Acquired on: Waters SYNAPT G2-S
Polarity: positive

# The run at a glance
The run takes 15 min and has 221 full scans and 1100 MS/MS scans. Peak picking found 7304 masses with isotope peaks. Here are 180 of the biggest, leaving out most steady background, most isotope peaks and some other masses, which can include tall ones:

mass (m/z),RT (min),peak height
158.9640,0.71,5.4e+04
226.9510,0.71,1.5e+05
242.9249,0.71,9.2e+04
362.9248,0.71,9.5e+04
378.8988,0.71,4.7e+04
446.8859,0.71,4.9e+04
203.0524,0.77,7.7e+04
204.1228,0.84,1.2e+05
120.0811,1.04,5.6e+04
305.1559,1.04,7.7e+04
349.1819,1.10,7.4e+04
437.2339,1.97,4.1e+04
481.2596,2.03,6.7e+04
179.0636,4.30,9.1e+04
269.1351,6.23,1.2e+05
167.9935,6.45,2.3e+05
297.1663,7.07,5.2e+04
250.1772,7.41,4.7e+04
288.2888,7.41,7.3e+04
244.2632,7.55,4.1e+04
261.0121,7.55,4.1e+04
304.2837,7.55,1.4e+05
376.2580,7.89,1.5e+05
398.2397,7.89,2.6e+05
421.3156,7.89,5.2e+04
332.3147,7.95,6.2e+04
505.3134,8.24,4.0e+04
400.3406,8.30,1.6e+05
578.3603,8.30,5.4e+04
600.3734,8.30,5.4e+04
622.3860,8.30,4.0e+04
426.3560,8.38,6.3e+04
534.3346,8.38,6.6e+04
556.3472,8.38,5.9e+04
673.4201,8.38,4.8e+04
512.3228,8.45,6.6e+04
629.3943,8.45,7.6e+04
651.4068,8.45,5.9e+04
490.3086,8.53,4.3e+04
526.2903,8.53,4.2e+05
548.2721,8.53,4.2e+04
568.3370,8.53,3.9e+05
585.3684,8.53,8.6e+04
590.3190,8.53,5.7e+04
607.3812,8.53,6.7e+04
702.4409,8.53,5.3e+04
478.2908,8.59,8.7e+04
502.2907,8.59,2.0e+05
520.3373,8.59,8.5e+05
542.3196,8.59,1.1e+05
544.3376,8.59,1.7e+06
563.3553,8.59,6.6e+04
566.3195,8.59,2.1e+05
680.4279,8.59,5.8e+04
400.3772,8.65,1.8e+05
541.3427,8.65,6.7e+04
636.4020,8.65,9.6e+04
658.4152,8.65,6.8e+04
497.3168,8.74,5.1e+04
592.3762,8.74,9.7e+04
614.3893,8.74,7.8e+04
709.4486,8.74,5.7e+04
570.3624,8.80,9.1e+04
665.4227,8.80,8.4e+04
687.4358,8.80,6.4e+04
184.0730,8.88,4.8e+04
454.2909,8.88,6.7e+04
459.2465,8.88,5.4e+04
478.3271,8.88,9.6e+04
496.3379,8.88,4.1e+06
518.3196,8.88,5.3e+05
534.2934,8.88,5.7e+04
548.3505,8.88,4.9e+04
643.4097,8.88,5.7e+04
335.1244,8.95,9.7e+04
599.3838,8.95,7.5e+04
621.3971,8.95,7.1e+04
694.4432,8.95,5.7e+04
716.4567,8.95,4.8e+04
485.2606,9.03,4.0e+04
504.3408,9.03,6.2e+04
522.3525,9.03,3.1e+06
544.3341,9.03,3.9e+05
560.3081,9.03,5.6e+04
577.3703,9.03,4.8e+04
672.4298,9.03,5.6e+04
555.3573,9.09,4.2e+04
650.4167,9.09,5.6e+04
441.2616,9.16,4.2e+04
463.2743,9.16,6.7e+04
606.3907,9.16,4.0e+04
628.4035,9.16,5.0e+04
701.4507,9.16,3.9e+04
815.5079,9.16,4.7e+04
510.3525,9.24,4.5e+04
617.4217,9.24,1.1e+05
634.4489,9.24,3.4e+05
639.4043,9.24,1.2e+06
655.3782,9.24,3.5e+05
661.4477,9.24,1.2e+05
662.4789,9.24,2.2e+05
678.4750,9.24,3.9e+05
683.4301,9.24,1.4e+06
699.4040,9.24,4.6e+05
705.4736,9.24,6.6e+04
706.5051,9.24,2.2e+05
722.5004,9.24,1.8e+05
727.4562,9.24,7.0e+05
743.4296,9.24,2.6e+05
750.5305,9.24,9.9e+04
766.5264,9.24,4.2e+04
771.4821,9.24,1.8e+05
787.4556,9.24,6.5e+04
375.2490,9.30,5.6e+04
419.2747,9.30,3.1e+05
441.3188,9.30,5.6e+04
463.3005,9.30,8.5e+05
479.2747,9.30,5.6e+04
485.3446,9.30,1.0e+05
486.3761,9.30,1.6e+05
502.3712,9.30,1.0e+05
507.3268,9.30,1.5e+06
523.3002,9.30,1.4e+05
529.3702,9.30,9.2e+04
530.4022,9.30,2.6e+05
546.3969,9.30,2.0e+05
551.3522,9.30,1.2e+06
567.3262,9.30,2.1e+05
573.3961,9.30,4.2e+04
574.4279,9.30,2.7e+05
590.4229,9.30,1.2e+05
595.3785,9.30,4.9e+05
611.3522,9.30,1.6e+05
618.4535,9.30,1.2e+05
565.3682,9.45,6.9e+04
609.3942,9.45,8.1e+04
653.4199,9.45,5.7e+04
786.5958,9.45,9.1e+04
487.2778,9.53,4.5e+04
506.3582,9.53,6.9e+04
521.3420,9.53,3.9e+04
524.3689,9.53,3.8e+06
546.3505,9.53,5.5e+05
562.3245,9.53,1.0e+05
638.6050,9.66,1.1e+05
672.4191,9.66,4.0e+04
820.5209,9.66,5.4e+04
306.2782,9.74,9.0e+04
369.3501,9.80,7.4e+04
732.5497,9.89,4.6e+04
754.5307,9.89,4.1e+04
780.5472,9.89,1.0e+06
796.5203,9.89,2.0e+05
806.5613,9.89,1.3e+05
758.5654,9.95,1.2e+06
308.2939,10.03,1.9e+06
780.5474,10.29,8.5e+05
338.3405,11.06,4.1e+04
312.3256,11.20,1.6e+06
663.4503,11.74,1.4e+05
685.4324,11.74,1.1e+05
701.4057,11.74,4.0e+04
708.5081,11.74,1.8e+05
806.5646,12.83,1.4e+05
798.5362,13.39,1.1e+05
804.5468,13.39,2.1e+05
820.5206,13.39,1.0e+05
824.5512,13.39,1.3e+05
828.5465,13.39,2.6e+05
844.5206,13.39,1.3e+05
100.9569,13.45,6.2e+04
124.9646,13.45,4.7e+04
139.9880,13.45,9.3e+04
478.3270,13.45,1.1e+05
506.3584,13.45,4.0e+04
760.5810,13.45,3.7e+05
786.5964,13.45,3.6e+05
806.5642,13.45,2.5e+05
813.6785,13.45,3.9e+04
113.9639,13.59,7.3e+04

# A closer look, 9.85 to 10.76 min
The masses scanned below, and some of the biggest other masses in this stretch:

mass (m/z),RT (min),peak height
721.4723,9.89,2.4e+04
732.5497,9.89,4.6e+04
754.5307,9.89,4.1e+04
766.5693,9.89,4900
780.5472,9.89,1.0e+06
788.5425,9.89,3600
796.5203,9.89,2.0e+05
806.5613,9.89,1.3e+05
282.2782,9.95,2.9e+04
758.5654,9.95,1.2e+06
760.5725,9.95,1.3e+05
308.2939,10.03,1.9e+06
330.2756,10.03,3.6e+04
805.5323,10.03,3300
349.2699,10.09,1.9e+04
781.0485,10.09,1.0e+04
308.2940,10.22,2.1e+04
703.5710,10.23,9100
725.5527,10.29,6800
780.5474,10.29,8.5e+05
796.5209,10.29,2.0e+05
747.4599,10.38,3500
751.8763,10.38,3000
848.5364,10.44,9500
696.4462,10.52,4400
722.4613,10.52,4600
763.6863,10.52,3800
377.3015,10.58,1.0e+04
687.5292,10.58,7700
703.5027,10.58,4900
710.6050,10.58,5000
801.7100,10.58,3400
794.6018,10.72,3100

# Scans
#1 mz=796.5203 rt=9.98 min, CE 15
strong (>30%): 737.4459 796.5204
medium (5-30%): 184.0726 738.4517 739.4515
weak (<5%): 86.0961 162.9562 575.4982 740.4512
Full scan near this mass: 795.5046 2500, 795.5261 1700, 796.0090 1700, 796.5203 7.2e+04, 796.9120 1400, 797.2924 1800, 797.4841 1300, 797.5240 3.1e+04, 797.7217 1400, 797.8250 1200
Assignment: Ion formula probably C42H80KNO8P+. Another ion of the same compound would help confirm this.

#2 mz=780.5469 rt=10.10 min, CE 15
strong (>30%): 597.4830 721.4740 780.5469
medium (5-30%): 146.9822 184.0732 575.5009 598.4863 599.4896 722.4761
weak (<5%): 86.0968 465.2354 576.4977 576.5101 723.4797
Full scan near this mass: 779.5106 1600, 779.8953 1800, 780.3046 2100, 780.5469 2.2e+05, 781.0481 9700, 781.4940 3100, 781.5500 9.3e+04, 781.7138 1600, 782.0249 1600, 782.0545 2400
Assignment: Precursor loses C3H9N to 721.4740. Assigned ions: 721.4740 C39H71NaO8P+, 465.2354 C23H39NaO6P+, 146.9822 C2H5NaO4P+, 86.0968 C5H12N+. A weak lead: PC 34:2, C42H80NO8P, [M+Na]+.

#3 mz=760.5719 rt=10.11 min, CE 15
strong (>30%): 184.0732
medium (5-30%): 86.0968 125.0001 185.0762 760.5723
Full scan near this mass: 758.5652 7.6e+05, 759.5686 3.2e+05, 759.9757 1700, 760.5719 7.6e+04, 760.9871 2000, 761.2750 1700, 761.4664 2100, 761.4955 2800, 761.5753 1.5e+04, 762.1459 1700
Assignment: Likely the lipid PC 34:2 (C42H80NO8P, [M+H]+). What was isolated is the M+2 isotope of that ion.

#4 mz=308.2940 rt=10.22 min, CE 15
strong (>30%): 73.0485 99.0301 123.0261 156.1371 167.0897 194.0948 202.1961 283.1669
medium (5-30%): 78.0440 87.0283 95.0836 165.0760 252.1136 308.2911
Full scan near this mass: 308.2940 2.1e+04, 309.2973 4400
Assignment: Ion formula probably C20H38NO+. A better scan would help confirm this. Much of the strong signal is not assigned to this ion.

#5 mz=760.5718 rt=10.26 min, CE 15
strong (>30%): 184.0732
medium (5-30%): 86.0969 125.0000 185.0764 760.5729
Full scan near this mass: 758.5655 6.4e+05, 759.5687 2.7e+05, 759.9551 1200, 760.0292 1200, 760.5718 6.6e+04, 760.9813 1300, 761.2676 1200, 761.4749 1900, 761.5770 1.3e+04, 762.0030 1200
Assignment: Likely the lipid PC 34:2 (C42H80NO8P, [M+H]+). What was isolated is the M+2 isotope of that ion.

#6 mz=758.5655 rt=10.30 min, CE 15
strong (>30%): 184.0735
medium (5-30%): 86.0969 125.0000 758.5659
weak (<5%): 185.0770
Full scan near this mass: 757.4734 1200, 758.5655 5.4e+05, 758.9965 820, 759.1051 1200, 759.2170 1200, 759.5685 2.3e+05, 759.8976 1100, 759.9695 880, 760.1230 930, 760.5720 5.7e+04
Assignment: This mass peaks at the same time as that of scan 1, and the two masses fit one molecule, C42H80NO8P, as [M+K]+ there and [M+H]+ here. [M+H]+ of PC 34:2, C42H80NO8P.

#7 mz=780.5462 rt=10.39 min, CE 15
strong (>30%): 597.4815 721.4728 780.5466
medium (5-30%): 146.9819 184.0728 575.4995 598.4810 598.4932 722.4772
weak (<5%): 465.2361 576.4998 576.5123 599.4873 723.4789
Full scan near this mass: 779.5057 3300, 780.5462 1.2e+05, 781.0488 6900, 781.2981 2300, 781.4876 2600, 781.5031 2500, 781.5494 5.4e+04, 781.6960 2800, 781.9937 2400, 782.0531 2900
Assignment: Precursor loses C3H9N to 721.4728. Peaks explained: 722.4772 C38H70NNaO8P+, 465.2361 C23H39NaO6P+, 146.9819 C2H5NaO4P+. A weak lead: PC 34:2, C42H80NO8P, [M+Na]+.

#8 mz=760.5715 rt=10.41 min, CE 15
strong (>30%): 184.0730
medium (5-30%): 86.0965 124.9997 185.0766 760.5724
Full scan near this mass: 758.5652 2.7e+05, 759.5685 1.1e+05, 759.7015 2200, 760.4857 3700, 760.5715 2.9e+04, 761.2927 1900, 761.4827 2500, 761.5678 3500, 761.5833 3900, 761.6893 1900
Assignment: Likely the lipid PC 34:2 (C42H80NO8P, [M+H]+). What was isolated is the M+2 isotope of that ion. The spectrum may be mixed.

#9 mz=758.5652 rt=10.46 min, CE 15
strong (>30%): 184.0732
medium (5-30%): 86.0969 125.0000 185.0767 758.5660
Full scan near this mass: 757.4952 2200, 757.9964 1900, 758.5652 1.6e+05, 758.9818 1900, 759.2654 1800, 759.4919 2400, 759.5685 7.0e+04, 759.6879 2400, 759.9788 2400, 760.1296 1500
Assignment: This mass peaks at the same time as that of scan 1, and the two masses fit one molecule, C42H80NO8P, as [M+K]+ there and [M+H]+ here. Fragment formulas: 184.0732 C5H15NO4P+, 125.0000 C2H6O4P+, 86.0969 C5H12N+. [M+H]+ of PC 34:2, C42H80NO8P.

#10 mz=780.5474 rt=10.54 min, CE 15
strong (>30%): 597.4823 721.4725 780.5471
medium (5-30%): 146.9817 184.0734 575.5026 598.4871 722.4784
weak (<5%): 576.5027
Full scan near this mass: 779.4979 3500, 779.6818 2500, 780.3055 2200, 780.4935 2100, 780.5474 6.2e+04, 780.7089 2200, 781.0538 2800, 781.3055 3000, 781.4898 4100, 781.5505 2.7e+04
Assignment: Fragment formulas: 722.4784 C38H70NNaO8P+, 576.5027 C36H66NO4+, 146.9817 C2H5NaO4P+. A weak lead: PC 34:2, C42H80NO8P, [M+Na]+.

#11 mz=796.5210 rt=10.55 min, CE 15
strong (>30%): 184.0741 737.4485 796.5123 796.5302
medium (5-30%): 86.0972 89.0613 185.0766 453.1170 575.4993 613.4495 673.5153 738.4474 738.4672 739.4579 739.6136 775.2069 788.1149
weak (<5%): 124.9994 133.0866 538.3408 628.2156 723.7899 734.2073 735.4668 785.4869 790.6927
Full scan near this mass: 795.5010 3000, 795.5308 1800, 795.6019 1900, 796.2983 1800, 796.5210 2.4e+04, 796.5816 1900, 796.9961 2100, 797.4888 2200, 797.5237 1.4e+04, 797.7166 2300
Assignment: This mass peaks at the same time as that of scan 2, and together they fit one molecule, C42H80NO8P, as [M+Na]+ there and [M+K]+ here. From this scan alone: Precursor loses C3H9N to 737.4485. The spectrum may be mixed.

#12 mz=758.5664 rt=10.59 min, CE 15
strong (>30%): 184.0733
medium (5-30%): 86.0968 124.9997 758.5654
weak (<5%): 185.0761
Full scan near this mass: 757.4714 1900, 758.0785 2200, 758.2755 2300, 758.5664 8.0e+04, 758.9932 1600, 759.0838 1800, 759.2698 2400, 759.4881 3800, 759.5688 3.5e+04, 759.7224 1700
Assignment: This mass peaks at the same time as that of scan 1, and the two masses fit one molecule, C42H80NO8P, as [M+K]+ there and [M+H]+ here. phosphatidylcholine; PC 34:2; C42H80NO8P; [M+H]+.

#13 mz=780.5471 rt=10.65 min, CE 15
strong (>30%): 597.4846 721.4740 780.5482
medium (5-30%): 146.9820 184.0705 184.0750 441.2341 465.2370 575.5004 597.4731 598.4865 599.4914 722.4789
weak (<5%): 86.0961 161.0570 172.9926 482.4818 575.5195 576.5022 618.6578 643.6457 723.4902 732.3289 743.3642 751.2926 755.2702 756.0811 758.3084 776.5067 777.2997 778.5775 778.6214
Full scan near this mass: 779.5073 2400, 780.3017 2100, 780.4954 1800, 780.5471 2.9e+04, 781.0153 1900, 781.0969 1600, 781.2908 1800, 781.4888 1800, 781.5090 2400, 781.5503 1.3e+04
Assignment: Precursor loses C3H9N to 721.4740. Peaks explained: 721.4740 C39H71NaO8P+, 146.9820 C2H5NaO4P+. A weak lead: PC 34:2, C42H80NO8P, [M+Na]+. The spectrum may be mixed.

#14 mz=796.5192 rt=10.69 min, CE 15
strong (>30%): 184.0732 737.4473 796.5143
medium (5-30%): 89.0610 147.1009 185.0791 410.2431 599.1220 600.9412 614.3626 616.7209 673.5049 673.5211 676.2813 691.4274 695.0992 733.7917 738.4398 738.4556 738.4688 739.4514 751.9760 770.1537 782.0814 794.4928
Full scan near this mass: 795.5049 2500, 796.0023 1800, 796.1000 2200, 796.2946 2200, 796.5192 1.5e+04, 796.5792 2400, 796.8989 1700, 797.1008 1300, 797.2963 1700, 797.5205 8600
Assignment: This mass peaks at the same time as that of scan 2, and together they fit one molecule, C42H80NO8P, as [M+Na]+ there and [M+K]+ here. From this scan alone: Precursor loses C3H9N to 737.4473. The spectrum may be mixed.

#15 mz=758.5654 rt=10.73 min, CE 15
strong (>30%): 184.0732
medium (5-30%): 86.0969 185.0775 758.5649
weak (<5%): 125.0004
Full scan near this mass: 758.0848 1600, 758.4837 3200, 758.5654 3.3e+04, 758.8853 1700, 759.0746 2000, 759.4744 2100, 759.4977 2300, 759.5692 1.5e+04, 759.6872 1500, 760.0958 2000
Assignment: This mass peaks at the same time as that of scan 1, and together they fit one molecule, C42H80NO8P, as [M+K]+ there and [M+H]+ here. Peaks explained: 184.0732 C5H15NO4P+, 86.0969 C5H12N+. [M+H]+ of PC 34:2, C42H80NO8P.

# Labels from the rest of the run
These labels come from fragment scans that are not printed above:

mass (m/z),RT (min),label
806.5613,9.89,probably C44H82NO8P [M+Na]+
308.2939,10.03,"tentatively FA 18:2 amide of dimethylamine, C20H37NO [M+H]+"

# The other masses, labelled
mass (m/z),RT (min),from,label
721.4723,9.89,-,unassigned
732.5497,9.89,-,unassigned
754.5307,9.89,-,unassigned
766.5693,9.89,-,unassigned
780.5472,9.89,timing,probably [M+Na]+ of the molecule that gives 758.5654 (PC 34:2)
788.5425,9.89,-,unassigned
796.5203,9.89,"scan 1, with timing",probably [M+K]+ of the molecule that gives 758.5654 (PC 34:2)
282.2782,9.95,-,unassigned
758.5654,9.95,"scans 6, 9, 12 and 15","PC 34:2, C42H80NO8P [M+H]+"
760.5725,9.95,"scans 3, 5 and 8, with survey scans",probably an isotope peak of 758.5654
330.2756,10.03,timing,probably [M+Na]+ of the molecule that gives 308.2939 (tentatively FA 18:2 amide of dimethylamine)
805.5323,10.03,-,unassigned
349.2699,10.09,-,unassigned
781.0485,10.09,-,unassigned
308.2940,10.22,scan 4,tentatively C20H38NO+ (the spectrum may be mixed)
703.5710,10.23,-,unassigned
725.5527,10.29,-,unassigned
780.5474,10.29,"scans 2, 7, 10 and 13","tentatively PC 34:2, C42H80NO8P [M+Na]+"
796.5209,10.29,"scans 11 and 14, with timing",probably [M+K]+ of the molecule that gives 780.5474 (tentatively PC 34:2)
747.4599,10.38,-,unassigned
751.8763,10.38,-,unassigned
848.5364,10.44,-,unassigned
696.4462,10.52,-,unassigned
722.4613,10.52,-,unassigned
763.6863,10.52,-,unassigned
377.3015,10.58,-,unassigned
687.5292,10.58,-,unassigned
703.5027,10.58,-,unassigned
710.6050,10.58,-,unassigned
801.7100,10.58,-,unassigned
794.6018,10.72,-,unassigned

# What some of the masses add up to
- At 9.95 min, 3 masses probably come from one molecule, PC 34:2 (C42H80NO8P): 758.5654 [M+H]+, 780.5472 [M+Na]+ and 796.5203 [M+K]+.
- At 10.03 min, 2 masses probably come from one molecule, tentatively FA 18:2 amide of dimethylamine (C20H37NO): 308.2939 [M+H]+ and 330.2756 [M+Na]+.
- At 10.29 min, 2 masses probably come from one molecule, tentatively PC 34:2 (C42H80NO8P): 780.5474 [M+Na]+ and 796.5209 [M+K]+.